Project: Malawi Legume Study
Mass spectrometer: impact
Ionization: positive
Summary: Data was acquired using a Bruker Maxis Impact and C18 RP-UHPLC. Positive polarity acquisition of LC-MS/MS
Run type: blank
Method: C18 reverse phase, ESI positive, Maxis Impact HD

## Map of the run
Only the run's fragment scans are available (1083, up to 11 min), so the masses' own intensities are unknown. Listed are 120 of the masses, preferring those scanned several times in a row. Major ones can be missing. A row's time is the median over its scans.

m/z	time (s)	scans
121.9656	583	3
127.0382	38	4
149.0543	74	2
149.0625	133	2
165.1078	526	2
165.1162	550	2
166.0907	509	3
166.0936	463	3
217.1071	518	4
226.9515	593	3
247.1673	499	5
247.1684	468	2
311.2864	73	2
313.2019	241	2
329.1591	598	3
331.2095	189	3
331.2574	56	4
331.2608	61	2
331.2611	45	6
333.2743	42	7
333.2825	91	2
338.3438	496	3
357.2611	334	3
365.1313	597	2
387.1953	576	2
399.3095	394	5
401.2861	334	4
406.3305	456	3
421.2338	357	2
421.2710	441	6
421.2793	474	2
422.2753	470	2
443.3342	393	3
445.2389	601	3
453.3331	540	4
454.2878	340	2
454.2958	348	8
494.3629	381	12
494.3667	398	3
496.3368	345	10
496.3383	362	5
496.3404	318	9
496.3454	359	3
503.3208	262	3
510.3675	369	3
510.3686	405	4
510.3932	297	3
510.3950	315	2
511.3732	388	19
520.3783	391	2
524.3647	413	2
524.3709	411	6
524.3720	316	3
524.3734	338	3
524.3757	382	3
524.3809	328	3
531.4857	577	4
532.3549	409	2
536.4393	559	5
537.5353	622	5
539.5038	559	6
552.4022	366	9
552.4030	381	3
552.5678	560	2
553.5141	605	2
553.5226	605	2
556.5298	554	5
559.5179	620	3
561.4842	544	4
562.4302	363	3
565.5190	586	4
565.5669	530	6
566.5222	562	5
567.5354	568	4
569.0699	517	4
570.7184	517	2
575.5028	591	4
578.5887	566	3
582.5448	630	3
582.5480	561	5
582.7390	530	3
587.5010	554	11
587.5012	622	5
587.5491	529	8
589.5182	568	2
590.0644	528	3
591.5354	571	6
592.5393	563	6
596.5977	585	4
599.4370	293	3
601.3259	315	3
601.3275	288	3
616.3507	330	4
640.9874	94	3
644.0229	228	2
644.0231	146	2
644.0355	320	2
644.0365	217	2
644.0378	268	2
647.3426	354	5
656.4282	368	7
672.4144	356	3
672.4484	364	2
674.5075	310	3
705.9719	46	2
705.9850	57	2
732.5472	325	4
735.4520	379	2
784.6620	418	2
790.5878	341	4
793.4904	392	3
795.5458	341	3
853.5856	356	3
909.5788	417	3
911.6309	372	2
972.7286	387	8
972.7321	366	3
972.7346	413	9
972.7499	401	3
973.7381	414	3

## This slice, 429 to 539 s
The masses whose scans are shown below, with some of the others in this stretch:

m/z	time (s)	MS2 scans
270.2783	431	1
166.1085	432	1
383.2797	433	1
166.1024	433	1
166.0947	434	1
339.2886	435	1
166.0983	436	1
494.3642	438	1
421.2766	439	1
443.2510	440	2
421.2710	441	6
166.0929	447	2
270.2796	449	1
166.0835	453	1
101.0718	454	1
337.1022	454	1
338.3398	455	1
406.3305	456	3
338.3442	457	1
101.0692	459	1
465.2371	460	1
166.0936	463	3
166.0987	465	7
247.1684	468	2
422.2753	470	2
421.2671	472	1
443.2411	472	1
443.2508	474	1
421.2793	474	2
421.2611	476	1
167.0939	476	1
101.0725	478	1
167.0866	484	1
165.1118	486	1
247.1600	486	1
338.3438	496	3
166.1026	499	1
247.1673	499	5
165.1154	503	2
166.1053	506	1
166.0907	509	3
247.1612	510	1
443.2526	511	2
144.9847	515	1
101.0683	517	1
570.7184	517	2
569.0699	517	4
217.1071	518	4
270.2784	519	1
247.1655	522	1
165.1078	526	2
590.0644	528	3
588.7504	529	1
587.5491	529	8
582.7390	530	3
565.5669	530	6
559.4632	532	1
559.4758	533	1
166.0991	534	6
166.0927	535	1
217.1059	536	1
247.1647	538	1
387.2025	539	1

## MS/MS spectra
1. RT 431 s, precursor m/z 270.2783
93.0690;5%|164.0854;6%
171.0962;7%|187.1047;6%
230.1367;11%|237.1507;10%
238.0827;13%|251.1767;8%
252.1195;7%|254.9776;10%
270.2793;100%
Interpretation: Tentative composition C17H36NO+. This scan alone may not settle the call.

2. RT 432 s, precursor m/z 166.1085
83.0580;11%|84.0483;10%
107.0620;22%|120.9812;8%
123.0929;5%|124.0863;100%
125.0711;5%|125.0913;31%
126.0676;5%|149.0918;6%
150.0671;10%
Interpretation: Low-mass fragments fit 123.0929 C7H11N2+.

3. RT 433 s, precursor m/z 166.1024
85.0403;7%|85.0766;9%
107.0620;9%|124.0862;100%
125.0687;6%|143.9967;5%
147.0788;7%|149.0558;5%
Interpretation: Unknown.

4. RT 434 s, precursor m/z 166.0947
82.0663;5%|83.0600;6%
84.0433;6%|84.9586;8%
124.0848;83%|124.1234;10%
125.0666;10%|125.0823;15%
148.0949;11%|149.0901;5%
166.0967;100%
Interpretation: Losses from the precursor: C2H2O to 124.0848. Low-mass fragments fit 83.0600 C4H7N2+, 82.0663 C5H8N+.

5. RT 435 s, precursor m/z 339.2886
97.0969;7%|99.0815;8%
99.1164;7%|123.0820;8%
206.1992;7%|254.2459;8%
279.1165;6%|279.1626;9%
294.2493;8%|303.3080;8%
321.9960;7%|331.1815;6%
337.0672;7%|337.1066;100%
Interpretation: Ion formula C21H39O3+; adduct and structure open. This scan alone may not settle the call. Some main peaks are unassigned, so the spectrum may be mixed.

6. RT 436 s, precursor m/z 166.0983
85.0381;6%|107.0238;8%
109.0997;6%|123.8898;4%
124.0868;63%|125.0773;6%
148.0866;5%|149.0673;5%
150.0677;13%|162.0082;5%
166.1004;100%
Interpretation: Losses from the precursor: C2H2O to 124.0868, C3H9N to 107.0238. Candidate ion formulas, none certain: C8H12N3O+, score 0.51. Top candidate: [M+H]+ of C8H11N3O. If C8H12N3O+: fragments: 148.0866 C8H10N3+, 124.0868 C6H10N3+, 107.0238 C5H3N2O+.

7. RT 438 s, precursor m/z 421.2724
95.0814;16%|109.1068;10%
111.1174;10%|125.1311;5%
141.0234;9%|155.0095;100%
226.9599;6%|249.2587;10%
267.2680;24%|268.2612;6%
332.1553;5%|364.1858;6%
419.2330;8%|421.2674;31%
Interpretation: Tentative composition C21H42O6P+.
Peak assignments: 111.1174 = C8H15+; 155.0095 = C3H8O5P+; 249.2587 = C18H33+ loss of C3H9O6P; 267.2680 = C18H35O+ loss of C3H7O5P; 421.2674 = precursor
Ranked candidates for C21H41O6P [M+H]+: CPA(18:0/0:0), CCCCCCCCCCCCCCCCCC(=O)OCC1COP(=O)(O)O1: 19%; CCCCCCCC=CCCCCCCCCC1OCC(COP(=O)(O)O)O1: 10%; CCCCCCCCC=CCCCCCCCC1OCC(COP(=O)(O)O)O1: 4%; other: 67%

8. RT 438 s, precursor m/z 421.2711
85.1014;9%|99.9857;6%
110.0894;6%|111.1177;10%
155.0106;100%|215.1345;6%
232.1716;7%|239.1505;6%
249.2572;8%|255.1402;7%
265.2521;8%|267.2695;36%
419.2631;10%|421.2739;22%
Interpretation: Tentative composition C21H42O6P+.
Peak assignments: 85.1014 = C6H13+; 111.1177 = C8H15+; 155.0106 = C3H8O5P+; 249.2572 = C18H33+ loss of C3H9O6P; 265.2521 = C18H33O+ loss of C3H9O5P; 267.2695 = C18H35O+ loss of C3H7O5P; 421.2739 = precursor
Ranked candidates for C21H41O6P [M+H]+: CPA(18:0/0:0), CCCCCCCCCCCCCCCCCC(=O)OCC1COP(=O)(O)O1: 32%; other: 68%

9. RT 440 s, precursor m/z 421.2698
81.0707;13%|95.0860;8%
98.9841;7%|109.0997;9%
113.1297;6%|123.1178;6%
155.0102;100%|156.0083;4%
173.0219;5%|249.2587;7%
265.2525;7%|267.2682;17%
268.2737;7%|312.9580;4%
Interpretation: Tentative composition C21H42O6P+.
Peak assignments: 81.0707 = C6H9+; 95.0860 = C7H11+; 98.9841 = H4O4P+; 123.1178 = C9H15+; 155.0102 = C3H8O5P+; 173.0219 = C3H10O6P+; 249.2587 = C18H33+ loss of C3H9O6P; 265.2525 = C18H33O+ loss of C3H9O5P; 267.2682 = C18H35O+ loss of C3H7O5P

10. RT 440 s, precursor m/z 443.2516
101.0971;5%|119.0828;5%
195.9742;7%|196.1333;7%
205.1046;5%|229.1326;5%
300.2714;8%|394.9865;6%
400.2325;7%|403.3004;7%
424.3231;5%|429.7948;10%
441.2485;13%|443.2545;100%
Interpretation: Tentative composition C21H41NaO6P+. Another ion of the same compound would help confirm this.

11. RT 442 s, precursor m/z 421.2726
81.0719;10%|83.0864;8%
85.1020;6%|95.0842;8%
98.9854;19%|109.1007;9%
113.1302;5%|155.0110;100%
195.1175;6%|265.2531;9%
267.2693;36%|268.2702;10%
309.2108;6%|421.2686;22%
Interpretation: Tentative composition C21H42O6P+.
Peak assignments: 83.0864 = C6H11+; 85.1020 = C6H13+; 98.9854 = H4O4P+; 109.1007 = C8H13+; 155.0110 = C3H8O5P+; 195.1175 = C15H15+; 265.2531 = C18H33O+ loss of C3H9O5P; 267.2693 = C18H35O+ loss of C3H7O5P; 421.2686 = precursor

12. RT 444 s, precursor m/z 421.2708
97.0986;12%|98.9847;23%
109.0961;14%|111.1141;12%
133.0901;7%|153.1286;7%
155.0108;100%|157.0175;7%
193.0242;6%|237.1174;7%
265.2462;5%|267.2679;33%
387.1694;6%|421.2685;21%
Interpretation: C21H42O6P+; most likely C21H41O6P as [M+H]+. No structure assigned.
Peak assignments: 98.9847 = H4O4P+; 153.1286 = C10H17O+; 155.0108 = C3H8O5P+; 267.2679 = C18H35O+ loss of C3H7O5P; 421.2685 = precursor
Ranked candidates for C21H41O6P [M+H]+: CPA(18:0/0:0), CCCCCCCCCCCCCCCCCC(=O)OCC1COP(=O)(O)O1: 29%; CCCCCCCC=CCCCCCCCCC1OCC(COP(=O)(O)O)O1: 8%; other: 63%

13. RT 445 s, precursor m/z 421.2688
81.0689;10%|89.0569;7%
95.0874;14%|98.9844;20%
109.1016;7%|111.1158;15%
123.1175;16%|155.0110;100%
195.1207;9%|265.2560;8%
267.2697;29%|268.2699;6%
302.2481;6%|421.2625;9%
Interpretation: Tentative composition C21H42O6P+.
Peak assignments: 81.0689 = C6H9+; 98.9844 = H4O4P+; 109.1016 = C8H13+; 111.1158 = C8H15+; 123.1175 = C9H15+; 155.0110 = C3H8O5P+; 267.2697 = C18H35O+ loss of C3H7O5P

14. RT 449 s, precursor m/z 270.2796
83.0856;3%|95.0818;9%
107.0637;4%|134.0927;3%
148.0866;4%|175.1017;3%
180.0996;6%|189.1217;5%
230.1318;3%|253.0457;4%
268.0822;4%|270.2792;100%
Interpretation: Tentative composition C17H36NO+.

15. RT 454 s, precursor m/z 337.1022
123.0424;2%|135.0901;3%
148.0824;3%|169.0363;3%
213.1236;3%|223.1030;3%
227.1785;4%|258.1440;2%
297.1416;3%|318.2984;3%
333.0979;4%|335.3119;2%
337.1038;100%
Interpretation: Tentative composition C18H18NaO5+. Another ion of the same compound would help confirm this.

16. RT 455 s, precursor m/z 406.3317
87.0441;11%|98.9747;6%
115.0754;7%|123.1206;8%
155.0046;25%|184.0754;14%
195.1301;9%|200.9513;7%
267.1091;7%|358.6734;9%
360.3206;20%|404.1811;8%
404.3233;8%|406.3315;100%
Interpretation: Low-mass fragments fit 87.0441 C4H7O2+.

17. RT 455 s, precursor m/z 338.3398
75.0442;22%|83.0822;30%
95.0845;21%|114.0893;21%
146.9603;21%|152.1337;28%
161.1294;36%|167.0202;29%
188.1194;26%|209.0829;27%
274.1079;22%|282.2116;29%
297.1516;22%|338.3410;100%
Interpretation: Tentative composition C22H44NO+. This scan alone may not settle the call.

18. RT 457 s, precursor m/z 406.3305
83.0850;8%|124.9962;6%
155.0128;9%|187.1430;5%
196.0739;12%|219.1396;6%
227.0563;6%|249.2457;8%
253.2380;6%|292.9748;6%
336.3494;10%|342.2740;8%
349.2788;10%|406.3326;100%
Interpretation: Tentative composition C25H44NO3+. This scan alone may not settle the call.

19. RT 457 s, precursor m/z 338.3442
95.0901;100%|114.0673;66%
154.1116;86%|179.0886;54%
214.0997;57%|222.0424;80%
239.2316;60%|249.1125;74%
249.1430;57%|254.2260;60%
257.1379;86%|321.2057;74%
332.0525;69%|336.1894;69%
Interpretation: Tentative composition C22H44NO+. This scan alone may not settle the call.

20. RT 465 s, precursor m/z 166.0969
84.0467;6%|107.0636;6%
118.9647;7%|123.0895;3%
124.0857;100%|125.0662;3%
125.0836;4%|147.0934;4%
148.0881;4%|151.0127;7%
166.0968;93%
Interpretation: Tentative composition C8H12N3O+. This scan alone may not settle the call.
Peak assignments: 124.0857 = C6H10N3+ loss of C2H2O; 148.0881 = C8H10N3+ loss of H2O; 166.0968 = precursor
Ranked candidates for C8H11N3O [M+H]+: CC(=O)Nc1cnc(C)nc1C (in silico): 4%; N-(2,5-dimethylpyrimidin-4-yl)acetamide, CC(=O)Nc1nc(C)ncc1C (in silico): 4%; N-(4,6-dimethylpyrimidin-2-yl)acetamide, CC(=O)Nc1nc(C)cc(C)n1: 3%; 1-(4,6-dimethyl-1,3,5-triazin-2-yl)propan-2-one, CC(=O)Cc1nc(C)nc(C)n1: 3%; other: 86%

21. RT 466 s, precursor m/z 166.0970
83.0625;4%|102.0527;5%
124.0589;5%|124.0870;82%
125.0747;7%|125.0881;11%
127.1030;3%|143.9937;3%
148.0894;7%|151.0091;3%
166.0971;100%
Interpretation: C8H12N3O+; most likely C8H11N3O as [M+H]+. No structure assigned. This scan alone may not settle the call.
Peak assignments: 124.0870 = C6H10N3+ loss of C2H2O; 166.0971 = precursor

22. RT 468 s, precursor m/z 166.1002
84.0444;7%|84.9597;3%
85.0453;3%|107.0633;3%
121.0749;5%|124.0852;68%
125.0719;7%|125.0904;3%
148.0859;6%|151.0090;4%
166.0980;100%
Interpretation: Low-mass fragments fit 125.0719 C6H9N2O+.

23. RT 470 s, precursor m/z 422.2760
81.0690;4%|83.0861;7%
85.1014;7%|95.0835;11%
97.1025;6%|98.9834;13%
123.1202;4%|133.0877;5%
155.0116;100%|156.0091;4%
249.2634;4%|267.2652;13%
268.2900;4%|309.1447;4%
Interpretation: Low-mass fragments fit 97.1025 C7H13+, 85.1014 C6H13+, 83.0861 C6H11+.

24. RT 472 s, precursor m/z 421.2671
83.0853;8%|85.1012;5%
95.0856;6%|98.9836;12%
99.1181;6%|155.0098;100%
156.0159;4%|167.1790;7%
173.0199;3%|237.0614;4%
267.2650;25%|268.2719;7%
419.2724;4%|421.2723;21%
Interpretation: Low-mass fragments fit 167.1790 C12H23+, 99.1181 C7H15+, 95.0856 C7H11+, 85.1012 C6H13+, 83.0853 C6H11+.

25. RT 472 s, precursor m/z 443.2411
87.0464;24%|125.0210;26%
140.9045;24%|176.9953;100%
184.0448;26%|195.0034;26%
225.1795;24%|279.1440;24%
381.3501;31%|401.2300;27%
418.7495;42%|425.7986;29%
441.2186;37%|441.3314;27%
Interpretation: Tentative composition C24H36NaO6+.

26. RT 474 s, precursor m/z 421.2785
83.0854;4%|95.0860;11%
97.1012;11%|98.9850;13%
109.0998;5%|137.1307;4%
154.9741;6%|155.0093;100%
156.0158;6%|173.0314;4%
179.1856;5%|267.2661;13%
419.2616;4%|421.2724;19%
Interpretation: Low-mass fragments fit 97.1012 C7H13+, 95.0860 C7H11+. Candidate ion formulas, none certain: C20H38N4NaO4+, score 0.11.

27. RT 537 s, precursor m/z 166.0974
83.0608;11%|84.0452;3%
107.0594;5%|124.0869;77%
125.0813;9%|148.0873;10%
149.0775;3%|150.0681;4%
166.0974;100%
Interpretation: C8H12N3O+; most likely C8H11N3O as [M+H]+. No structure assigned.
Peak assignments: 83.0608 = C4H7N2+ loss of C4H5NO; 84.0452 = C4H6NO+ loss of C4H6N2; 107.0594 = C6H7N2+ loss of C2H5NO; 124.0869 = C6H10N3+ loss of C2H2O; 148.0873 = C8H10N3+ loss of H2O; 166.0974 = precursor
Ranked candidates for C8H11N3O [M+H]+: N-(4,6-dimethylpyrimidin-2-yl)acetamide, CC(=O)Nc1nc(C)cc(C)n1: 5%; N-(2,5-dimethylpyrimidin-4-yl)acetamide, CC(=O)Nc1nc(C)ncc1C (in silico): 5%; other: 90%

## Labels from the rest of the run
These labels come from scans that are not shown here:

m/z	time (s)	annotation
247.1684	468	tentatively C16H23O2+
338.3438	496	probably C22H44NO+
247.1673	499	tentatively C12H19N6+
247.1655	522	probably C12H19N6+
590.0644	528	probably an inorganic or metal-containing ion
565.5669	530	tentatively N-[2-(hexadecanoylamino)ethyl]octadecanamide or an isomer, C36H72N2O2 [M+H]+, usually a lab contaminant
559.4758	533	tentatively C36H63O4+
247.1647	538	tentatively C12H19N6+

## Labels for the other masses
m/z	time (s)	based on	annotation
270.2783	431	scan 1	tentatively C17H36NO+
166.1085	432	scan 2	unlabelled
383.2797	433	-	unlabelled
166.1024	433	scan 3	unlabelled
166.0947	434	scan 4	unlabelled
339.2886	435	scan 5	probably C21H39O3+ (the spectrum may be mixed)
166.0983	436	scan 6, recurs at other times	unlabelled (perhaps background, or a peak's tail)
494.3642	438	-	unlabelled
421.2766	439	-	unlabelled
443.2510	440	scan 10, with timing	probably [M+Na]+ of the molecule that gives 421.2710 (C21H41O6P)
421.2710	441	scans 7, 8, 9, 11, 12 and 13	probably C21H41O6P [M+H]+
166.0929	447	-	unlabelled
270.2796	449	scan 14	tentatively C17H36NO+
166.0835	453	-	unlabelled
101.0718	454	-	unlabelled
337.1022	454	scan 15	tentatively C18H18NaO5+
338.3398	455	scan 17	tentatively C22H44NO+
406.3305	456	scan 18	tentatively C25H44NO3+
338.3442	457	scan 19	tentatively C22H44NO+
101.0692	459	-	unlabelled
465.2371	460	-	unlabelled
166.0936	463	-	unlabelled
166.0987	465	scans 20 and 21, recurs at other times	probably C8H11N3O [M+H]+ (perhaps background, or a peak's tail)
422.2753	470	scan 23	unlabelled
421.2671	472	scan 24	unlabelled
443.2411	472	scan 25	tentatively C24H36NaO6+
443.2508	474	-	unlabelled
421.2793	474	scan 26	unlabelled
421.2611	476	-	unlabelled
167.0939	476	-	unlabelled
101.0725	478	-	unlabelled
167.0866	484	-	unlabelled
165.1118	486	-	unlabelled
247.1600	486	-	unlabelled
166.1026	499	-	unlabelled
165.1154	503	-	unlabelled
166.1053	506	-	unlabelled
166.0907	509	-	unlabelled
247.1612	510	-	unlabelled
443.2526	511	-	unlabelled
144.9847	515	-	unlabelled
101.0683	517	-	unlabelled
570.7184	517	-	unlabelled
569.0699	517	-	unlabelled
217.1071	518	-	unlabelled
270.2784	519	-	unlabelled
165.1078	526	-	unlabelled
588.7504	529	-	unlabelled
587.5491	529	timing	probably [M+Na]+ of the molecule that gives 565.5669 (tentatively N-[2-(hexadecanoylamino)ethyl]octadecanamide or an isomer), usually a lab contaminant
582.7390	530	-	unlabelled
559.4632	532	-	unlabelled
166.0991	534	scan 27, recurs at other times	probably C8H11N3O [M+H]+ (perhaps background, or a peak's tail)
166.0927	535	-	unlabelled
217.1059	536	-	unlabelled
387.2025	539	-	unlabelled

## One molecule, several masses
- At 441 s, 2 masses probably come from one molecule, C21H41O6P: 421.2710 [M+H]+ and 443.2510 [M+Na]+.
- At 530 s, 2 masses probably come from one molecule, tentatively N-[2-(hexadecanoylamino)ethyl]octadecanamide or an isomer (C36H72N2O2), usually a lab contaminant: 565.5669 [M+H]+ and 587.5491 [M+Na]+.